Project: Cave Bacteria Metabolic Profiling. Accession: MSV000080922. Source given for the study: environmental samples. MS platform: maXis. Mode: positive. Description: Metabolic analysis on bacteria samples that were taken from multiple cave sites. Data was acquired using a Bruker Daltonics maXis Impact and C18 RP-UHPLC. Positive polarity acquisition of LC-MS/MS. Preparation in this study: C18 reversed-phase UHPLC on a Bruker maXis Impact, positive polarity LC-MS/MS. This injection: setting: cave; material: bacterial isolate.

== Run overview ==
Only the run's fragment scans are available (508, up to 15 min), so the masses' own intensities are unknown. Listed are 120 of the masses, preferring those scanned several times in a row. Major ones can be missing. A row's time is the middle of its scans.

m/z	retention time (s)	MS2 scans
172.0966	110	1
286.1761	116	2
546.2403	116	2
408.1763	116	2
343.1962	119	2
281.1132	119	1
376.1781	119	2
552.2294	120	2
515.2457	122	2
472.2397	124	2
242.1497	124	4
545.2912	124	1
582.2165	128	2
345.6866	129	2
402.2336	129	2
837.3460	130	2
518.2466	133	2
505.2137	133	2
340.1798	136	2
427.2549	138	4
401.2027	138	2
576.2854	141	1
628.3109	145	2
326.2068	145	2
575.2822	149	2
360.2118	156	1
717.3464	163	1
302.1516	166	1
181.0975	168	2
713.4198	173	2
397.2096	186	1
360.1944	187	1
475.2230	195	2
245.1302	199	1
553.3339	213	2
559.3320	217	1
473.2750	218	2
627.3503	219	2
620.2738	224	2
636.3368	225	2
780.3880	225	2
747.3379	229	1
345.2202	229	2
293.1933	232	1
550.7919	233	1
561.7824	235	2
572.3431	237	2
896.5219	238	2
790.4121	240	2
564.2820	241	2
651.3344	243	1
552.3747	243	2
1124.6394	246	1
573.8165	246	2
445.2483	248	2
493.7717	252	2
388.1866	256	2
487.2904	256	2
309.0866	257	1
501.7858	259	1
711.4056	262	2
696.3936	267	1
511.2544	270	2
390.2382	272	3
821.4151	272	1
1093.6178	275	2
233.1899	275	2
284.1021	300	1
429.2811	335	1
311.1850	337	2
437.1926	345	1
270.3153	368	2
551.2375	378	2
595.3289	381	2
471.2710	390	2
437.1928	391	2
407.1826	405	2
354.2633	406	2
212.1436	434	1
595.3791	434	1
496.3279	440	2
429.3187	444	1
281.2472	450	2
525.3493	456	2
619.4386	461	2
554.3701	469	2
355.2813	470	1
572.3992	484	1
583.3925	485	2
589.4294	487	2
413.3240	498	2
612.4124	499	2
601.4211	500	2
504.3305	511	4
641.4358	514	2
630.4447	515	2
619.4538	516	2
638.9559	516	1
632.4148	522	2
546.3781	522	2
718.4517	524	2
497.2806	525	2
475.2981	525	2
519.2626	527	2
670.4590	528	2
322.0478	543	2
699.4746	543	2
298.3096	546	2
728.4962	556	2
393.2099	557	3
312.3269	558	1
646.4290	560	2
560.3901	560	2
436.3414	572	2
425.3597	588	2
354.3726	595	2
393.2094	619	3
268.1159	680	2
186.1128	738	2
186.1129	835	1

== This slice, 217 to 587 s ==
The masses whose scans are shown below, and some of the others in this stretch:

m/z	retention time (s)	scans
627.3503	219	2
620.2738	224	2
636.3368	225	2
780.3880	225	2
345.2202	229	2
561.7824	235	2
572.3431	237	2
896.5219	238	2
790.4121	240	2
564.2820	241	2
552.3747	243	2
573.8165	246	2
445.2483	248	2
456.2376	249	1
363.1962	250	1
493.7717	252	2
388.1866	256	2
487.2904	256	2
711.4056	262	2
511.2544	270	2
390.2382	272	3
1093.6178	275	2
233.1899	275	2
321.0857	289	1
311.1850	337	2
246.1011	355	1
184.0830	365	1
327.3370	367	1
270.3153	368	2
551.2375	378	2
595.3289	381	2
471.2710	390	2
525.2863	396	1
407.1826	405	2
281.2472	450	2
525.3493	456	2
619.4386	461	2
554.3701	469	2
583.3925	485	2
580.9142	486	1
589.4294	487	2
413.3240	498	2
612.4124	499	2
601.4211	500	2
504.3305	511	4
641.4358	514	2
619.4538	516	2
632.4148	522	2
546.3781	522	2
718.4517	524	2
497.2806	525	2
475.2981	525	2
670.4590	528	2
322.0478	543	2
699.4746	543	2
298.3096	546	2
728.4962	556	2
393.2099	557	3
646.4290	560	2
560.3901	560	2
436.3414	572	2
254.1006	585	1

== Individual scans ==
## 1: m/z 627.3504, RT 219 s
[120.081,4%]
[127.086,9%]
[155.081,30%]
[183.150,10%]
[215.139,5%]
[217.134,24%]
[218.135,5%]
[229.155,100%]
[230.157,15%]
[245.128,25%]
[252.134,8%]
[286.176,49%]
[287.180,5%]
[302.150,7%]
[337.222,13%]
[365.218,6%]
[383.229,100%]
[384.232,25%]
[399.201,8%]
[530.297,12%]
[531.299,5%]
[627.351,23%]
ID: [M+H]+ of C32H46N6O7; probably Isoleucine, L-prolyl-phenylalanyl-prolylglycyl-prolyl-, CCC(C)C(NC(=O)C1CCCN1C(=O)CNC(=O)C1CCCN1C(=O)C(Cc1ccccc1)NC(=O)C1CCCN1)C(=O)O or a near isomer. Class: Polypeptides.
Peak assignments:
120.081 C8H10N+
127.086 C6H11N2O+
155.081 C7H11N2O2+
183.150 C10H19N2O+
215.139 C10H19N2O3+
217.134 C13H17N2O+
229.155 C11H21N2O3+
245.128 C14H17N2O2+
252.134 C12H18N3O3+
286.176 C13H24N3O4+
302.150 C16H20N3O3+
530.297 C27H40N5O6+ loss of C5H7NO
627.351 C32H47N6O7+ precursor

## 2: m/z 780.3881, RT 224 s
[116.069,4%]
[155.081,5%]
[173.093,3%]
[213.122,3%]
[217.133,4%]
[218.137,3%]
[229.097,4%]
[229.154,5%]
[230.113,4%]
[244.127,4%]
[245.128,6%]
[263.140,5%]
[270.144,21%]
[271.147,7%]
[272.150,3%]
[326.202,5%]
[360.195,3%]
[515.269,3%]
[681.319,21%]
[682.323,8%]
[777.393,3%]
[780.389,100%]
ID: Tentative composition C37H55N7NaO10+. This ion alone may not settle the call.

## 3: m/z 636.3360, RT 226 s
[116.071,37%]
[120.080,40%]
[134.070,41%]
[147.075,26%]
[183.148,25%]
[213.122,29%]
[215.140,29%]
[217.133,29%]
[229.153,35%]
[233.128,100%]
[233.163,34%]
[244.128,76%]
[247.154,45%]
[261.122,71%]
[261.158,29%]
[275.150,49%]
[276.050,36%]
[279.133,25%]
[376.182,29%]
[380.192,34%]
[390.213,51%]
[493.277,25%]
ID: C34H46N5O7+; most likely C34H45N5O7 as [M+H]+. No structure assigned. This scan alone may not settle the call.
Structure candidates for C34H45N5O7 [M+H]+, most likely first:
CCC(C)C(NC(=O)C(N)Cc1ccccc1)C(=O)N1CCCC1C(=O)NC(Cc1ccc(O)cc1)C(=O)N1CCCC1C(=O)O (in silico) 0.07
CC(C)CC(NC(=O)C(N)Cc1ccccc1)C(=O)N1CCCC1C(=O)NC(Cc1ccc(O)cc1)C(=O)N1CCCC1C(=O)O (in silico) 0.04
none of these 0.89
Peak assignments:
116.071 C5H10NO2+
120.080 C8H10N+
134.070 C7H8N3+
147.075 C5H11N2O3+
183.148 C10H19N2O+
215.140 C10H19N2O3+
217.133 C13H17N2O+
229.153 C11H21N2O3+
233.128 C13H17N2O2+
244.128 C10H18N3O4+
376.182 C14H26N5O7+
380.192 C17H26N5O5+
390.213 C19H28N5O4+
493.277 C28H37N4O4+

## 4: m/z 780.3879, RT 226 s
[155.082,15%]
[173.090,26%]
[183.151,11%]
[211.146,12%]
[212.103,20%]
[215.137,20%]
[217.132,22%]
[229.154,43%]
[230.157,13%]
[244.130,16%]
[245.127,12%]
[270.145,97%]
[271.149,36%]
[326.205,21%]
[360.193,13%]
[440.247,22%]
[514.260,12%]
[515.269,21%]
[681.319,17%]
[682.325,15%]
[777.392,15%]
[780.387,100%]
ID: Tentative composition C37H55N7NaO10+. This ion alone may not settle the call.
Peak assignments:
183.151 C10H19N2O+
780.387 C37H55N7NaO10+ precursor

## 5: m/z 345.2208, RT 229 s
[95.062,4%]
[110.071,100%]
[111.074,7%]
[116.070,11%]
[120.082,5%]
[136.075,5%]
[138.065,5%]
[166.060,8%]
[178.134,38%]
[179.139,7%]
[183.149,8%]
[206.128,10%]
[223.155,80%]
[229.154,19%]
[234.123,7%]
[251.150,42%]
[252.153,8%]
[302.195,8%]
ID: Reads as magnesium adduct ion (MgC13H34N2O5Na+).

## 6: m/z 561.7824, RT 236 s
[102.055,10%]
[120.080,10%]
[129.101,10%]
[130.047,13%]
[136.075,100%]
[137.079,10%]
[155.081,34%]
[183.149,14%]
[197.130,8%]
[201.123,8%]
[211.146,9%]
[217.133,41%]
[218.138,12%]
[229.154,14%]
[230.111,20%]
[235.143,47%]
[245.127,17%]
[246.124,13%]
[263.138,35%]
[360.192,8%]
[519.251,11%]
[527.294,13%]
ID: Low-mass fragments fit 102.055 C4H8NO2+. No formula scored well. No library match.

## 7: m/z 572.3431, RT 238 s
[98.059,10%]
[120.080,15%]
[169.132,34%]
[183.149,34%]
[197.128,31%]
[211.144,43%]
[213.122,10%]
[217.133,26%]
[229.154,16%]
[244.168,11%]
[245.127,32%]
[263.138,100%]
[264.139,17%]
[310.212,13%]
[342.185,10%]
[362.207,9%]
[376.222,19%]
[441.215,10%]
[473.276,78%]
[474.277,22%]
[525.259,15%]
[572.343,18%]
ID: [M+H]+ of C30H45N5O6; a weak lead is CC(C)CC(NC(=O)C(Cc1ccccc1)NC(=O)C1CCCN1C(=O)C1CCCN1C(=O)C(N)C(C)C)C(=O)O or something close to it.
Peak assignments:
98.059 C5H8NO+
120.080 C8H10N+
183.149 C10H19N2O+
197.128 C10H17N2O2+
211.144 C11H19N2O2+
213.122 C10H17N2O3+
217.133 C13H17N2O+
229.154 C11H21N2O3+
342.185 C19H24N3O3+
441.215 C23H29N4O5+
473.276 C25H37N4O5+ loss of C5H9NO
572.343 C30H46N5O6+ precursor

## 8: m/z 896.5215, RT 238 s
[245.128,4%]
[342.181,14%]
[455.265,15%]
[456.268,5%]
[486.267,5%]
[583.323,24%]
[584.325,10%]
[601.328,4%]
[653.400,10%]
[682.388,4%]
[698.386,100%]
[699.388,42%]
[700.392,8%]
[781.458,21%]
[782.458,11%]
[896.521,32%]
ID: Tentative composition C45H70N9O10+.

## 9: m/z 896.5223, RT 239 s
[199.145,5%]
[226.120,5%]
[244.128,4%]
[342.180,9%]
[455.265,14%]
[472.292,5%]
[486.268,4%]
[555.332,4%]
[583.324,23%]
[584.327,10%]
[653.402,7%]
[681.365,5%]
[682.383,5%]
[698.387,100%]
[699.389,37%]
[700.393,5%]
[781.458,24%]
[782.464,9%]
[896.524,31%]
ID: Tentative composition C45H70N9O10+.
Peak assignments:
199.145 C10H19N2O2+
896.524 C45H70N9O10+ precursor

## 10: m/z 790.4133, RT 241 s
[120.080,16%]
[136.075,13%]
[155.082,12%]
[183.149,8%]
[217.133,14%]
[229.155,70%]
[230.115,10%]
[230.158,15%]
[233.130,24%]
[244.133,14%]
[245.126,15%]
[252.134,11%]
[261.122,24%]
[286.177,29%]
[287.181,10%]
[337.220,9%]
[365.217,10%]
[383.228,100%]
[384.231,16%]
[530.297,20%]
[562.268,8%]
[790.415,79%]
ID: [M+H]+ of C41H55N7O9; probably CCC(C)C(NC(=O)C1CCCN1C(=O)CNC(=O)C1CCCN1C(=O)C(Cc1ccccc1)NC(=O)C1CCCN1C(=O)C(N)Cc1ccc(O)cc1)C(=O)O or a near isomer.
Peak assignments:
120.080 C8H10N+
136.075 C8H10NO+
155.082 C7H11N2O2+
183.149 C10H19N2O+
217.133 C13H17N2O+
229.155 C11H21N2O3+
252.134 C12H18N3O3+
790.415 C41H56N7O9+ precursor

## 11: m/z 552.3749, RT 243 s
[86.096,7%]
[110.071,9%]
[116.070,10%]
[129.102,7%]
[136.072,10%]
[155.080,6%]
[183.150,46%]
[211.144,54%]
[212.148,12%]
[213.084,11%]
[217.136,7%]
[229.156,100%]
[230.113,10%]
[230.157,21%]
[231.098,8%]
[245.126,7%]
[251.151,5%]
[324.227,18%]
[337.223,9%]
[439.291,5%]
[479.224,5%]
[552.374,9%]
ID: C28H50N5O6+; most likely C28H49N5O6 as [M+H]+. No structure assigned.
Structure candidates for C28H49N5O6 [M+H]+, most likely first:
CC(C)CC(N)C(=O)N1CCCC1C(=O)NC(CC(C)C)C(=O)N1CCCC1C(=O)NC(CC(C)C)C(=O)O 0.11
CCC(C)C(N)C(=O)N1CCCC1C(=O)NC(C(=O)N1CCCC1C(=O)NC(C(=O)O)C(C)CC)C(C)CC (in silico) 0.04
none of these 0.85
Peak assignments:
86.096 C5H12N+
110.071 C5H8N3+
116.070 C5H10NO2+
129.102 C6H13N2O+
136.072 C3H10N3O3+
183.150 C10H19N2O+
211.144 C11H19N2O2+
213.084 C4H13N4O6+
217.136 C13H17N2O+
229.156 C11H21N2O3+
230.113 C9H16N3O4+
231.098 C9H15N2O5+
337.223 C17H29N4O3+
552.374 C28H50N5O6+ precursor

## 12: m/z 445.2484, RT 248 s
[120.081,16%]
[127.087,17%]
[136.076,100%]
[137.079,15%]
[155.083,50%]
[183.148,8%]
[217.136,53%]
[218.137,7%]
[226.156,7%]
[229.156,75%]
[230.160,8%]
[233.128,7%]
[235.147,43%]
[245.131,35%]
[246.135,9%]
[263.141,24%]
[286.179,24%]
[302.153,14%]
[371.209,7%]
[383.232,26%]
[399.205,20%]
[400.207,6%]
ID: Neutral losses: C2H6O to 399.205. Formula candidates: C28H33N2O3+, score 0.46. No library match.

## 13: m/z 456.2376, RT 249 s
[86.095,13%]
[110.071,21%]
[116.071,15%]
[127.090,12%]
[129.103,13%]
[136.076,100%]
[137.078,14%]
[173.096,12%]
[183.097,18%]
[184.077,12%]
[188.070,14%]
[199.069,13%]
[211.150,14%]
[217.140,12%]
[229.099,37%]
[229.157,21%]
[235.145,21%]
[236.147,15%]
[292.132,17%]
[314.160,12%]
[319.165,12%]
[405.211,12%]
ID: Low-mass fragments fit 116.071 C5H10NO2+, 86.095 C5H12N+. No formula scored well. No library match.

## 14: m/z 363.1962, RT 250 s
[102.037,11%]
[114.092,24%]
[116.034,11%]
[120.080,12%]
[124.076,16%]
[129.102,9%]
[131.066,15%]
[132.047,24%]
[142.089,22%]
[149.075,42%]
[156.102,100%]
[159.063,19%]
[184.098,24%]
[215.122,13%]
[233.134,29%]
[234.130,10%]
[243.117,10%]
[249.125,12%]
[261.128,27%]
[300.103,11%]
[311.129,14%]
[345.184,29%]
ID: Tentative composition C16H31N2O5S+.
Structure candidates for C16H30N2O5S [M+H]+, most likely first:
CC(C)(C)C(=O)OCC(C)(C)C(O)C(=O)NCCC(=O)NCCS 0.36
none of these 0.64
Peak assignments:
102.037 C4H8NS+
114.092 C6H12NO+
116.034 C4H6NO3+
120.080 C8H10N+
124.076 C7H10NO+
129.102 C6H13N2O+
131.066 C5H11N2S+
132.047 C5H10NOS+
149.075 C5H13N2OS+
156.102 C8H14NO2+
184.098 C9H14NO3+
215.122 C10H19N2OS+
234.130 C14H20NS+
243.117 C11H19N2O2S+
261.128 C11H21N2O3S+
345.184 C16H29N2O4S+ loss of H2O

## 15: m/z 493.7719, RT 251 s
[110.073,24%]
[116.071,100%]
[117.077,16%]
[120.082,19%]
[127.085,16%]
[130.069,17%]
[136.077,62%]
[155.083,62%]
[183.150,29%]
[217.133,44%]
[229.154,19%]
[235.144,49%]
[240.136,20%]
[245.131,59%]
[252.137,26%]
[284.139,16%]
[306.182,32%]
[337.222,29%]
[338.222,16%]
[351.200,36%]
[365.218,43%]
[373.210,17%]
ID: Low-mass fragments fit 116.071 C5H10NO2+. No formula scored well. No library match.

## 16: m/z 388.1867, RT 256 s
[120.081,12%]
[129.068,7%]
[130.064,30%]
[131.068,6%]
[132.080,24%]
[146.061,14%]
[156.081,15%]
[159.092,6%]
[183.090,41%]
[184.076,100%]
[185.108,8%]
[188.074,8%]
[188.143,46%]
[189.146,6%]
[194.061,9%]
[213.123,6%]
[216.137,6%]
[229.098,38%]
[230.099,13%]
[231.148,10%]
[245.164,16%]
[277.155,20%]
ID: Formula candidates: C20H26N3O5+, score 0.43. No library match.

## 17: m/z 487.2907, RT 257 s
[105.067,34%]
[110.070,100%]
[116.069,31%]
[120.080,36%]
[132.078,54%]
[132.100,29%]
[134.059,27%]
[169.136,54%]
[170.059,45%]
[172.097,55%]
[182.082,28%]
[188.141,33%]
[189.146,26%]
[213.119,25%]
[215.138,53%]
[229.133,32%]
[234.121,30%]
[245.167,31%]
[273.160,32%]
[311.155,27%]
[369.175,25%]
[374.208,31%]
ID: C26H39N4O5+; most likely C26H38N4O5 as [M+H]+. No structure assigned. This scan alone may not settle the call.
Peak assignments:
105.067 C3H9N2O2+
110.070 C5H8N3+
120.080 C8H10N+
172.097 C8H14NO3+
182.082 C9H12NO3+
213.119 C5H17N4O5+
215.138 C10H19N2O3+
229.133 C14H17N2O+
245.167 C15H21N2O+
273.160 C16H21N2O2+

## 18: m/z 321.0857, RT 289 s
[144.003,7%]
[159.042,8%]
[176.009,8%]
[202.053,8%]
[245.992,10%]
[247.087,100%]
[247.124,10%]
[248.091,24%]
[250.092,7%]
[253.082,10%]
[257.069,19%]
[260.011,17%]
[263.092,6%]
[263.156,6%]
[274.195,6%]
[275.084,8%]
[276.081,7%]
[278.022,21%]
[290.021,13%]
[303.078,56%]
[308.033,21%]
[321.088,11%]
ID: Composition C18H13N2O4+; not identified further. This scan alone may not settle the call.
Peak assignments:
247.087 C16H11N2O+ loss of C2H2O3
257.069 C17H9N2O+ loss of CH2O2 + H2O
275.084 C17H11N2O2+ loss of CH2O2
303.078 C18H11N2O3+ loss of H2O
321.088 C18H13N2O4+ precursor

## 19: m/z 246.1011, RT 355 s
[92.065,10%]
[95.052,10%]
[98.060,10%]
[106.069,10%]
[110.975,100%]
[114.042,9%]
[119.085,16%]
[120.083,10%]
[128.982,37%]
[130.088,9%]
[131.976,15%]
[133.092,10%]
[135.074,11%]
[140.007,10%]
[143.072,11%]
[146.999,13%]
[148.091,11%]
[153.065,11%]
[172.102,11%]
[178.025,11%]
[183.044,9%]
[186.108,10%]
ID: Neutral losses: C2H2O3 to 172.102. Low-mass fragments fit 130.088 C6H12NO2+. No formula scored well. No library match.

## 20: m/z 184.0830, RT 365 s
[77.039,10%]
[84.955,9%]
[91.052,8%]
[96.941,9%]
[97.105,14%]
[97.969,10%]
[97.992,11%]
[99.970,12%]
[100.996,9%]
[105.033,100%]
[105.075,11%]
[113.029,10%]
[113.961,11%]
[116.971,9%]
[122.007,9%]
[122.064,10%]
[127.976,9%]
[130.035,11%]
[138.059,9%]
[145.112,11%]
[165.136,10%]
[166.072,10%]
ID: No formula scored well. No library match.

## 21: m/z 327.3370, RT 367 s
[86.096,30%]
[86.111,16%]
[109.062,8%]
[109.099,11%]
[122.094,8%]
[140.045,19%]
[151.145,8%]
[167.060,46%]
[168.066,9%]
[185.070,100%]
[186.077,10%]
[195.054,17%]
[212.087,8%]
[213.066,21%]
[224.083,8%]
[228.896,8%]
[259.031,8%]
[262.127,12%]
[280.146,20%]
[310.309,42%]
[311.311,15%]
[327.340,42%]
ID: Composition C20H43N2O+; not identified further. This scan alone may not settle the call. Some main peaks are unassigned, so the spectrum may be mixed.

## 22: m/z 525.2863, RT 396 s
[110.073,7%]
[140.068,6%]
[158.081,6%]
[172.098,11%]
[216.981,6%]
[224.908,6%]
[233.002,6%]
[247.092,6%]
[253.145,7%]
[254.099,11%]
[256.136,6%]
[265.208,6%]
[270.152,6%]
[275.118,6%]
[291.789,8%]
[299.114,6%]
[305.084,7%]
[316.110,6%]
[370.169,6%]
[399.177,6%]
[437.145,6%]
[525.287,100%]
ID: Tentative composition C22H47NaO10P+. This ion alone may not settle the call.

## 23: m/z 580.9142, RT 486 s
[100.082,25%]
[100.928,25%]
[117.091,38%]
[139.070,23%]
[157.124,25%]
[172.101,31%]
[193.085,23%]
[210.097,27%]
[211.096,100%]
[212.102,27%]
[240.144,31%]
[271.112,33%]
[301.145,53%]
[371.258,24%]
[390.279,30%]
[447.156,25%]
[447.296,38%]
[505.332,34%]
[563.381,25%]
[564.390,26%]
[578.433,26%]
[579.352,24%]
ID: Low-mass fragments fit 157.124 C9H17O2+. No formula scored well. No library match.

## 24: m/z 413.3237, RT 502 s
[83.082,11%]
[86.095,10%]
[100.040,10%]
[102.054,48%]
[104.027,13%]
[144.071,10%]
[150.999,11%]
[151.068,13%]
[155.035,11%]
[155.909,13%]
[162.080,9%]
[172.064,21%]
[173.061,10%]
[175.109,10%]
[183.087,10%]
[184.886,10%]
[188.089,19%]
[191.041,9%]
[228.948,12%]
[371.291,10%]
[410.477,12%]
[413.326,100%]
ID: Low-mass fragments fit 102.054 C4H8NO2+, 100.040 C4H6NO2+, 86.095 C5H12N+. Often a marker: 86.095 (leucine or isoleucine immonium); isomers are possible. No formula scored well. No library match.

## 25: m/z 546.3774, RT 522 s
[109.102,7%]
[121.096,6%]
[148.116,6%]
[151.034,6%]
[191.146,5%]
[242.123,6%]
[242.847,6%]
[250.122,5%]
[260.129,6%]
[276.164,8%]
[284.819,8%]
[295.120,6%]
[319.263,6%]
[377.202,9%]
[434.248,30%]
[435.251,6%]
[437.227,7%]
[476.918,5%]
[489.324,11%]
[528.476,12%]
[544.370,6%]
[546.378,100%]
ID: Low-mass fragments fit 121.096 C4H13N2O2+, 109.102 C8H13+. No formula scored well. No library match.

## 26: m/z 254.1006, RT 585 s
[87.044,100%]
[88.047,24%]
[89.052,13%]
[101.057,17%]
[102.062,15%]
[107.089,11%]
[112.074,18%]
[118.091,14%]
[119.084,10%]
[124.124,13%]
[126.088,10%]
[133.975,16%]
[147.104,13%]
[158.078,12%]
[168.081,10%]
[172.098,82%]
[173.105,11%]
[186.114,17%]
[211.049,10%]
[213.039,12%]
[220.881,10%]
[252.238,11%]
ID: [M+Na]+ of C10H17NO5; best candidate, uncertain: 2-[acetyl(2-acetyloxyethyl)amino]ethyl acetate, CC(=O)OCCN(CCOC(C)=O)C(C)=O. This scan alone may not settle the call.
Structure candidates for C10H17NO5 [M+Na]+, most likely first:
2-[acetyl(2-acetyloxyethyl)amino]ethyl acetate, CC(=O)OCCN(CCOC(C)=O)C(C)=O 0.58
none of these 0.42
Peak assignments:
87.044 C4H7O2+
126.088 C5H13NNaO+
158.078 C5H13NNaO3+ loss of C5H4O2
172.098 C8H14NO3+ loss of C2H3NaO2
186.114 C9H16NO3+ loss of CHNaO2

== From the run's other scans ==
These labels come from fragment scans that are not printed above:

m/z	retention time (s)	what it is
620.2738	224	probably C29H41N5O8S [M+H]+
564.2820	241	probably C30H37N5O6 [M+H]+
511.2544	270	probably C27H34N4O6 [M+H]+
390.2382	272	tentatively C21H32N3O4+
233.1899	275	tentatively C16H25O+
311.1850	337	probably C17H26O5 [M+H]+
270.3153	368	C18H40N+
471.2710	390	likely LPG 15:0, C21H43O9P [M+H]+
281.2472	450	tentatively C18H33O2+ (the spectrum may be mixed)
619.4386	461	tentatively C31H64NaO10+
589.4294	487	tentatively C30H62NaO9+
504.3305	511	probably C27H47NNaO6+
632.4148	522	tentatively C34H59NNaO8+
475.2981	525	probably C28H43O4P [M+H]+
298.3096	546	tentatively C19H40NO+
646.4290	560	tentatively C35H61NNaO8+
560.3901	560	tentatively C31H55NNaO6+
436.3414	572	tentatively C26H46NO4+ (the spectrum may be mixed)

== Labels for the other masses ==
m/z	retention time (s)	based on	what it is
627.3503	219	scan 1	likely Isoleucine, L-prolyl-phenylalanyl-prolylglycyl-prolyl- or an isomer, C32H46N6O7 [M+H]+
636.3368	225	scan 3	probably C34H45N5O7 [M+H]+
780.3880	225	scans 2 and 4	tentatively C37H55N7NaO10+
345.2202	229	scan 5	probably a magnesium adduct ion
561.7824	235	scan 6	unknown
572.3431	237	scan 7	tentatively CC(C)CC(NC(=O)C(Cc1ccccc1)NC(=O)C1CCCN1C(=O)C1CCCN1C(=O)C(N)C(C)C)C(=O)O or an isomer, C30H45N5O6 [M+H]+
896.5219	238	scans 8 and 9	tentatively C45H70N9O10+
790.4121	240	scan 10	likely CCC(C)C(NC(=O)C1CCCN1C(=O)CNC(=O)C1CCCN1C(=O)C(Cc1ccccc1)NC(=O)C1CCCN1C(=O)C(N)Cc1ccc(O)cc1)C(=O)O or an isomer, C41H55N7O9 [M+H]+
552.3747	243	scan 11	probably C28H49N5O6 [M+H]+
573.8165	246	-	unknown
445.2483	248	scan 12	unknown
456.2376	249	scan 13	unknown
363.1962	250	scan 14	tentatively C16H31N2O5S+
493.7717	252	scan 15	unknown
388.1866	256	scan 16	unknown
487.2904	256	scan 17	probably C26H38N4O5 [M+H]+
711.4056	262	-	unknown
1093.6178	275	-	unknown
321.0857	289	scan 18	probably C18H13N2O4+
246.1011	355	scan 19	unknown
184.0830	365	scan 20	unknown
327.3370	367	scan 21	probably C20H43N2O+ (the spectrum may be mixed)
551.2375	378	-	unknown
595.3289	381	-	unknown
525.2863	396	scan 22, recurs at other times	tentatively C22H47NaO10P+ (perhaps background, or a peak's tail)
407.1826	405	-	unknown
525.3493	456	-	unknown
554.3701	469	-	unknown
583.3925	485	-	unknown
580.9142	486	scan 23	unknown
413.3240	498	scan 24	unknown
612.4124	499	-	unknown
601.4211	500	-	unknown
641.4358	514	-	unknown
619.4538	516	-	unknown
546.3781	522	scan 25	unknown
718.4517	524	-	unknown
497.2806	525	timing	probably [M+Na]+ of the molecule that gives 475.2981 (C28H43O4P)
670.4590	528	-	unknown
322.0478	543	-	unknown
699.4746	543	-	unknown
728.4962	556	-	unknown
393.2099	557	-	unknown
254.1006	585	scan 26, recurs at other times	tentatively 2-[acetyl(2-acetyloxyethyl)amino]ethyl acetate, C10H17NO5 [M+Na]+, usually a lab contaminant (perhaps background, or a peak's tail)

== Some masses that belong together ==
- At 525 s, 2 masses probably come from one molecule, C28H43O4P: 475.2981 [M+H]+ and 497.2806 [M+Na]+.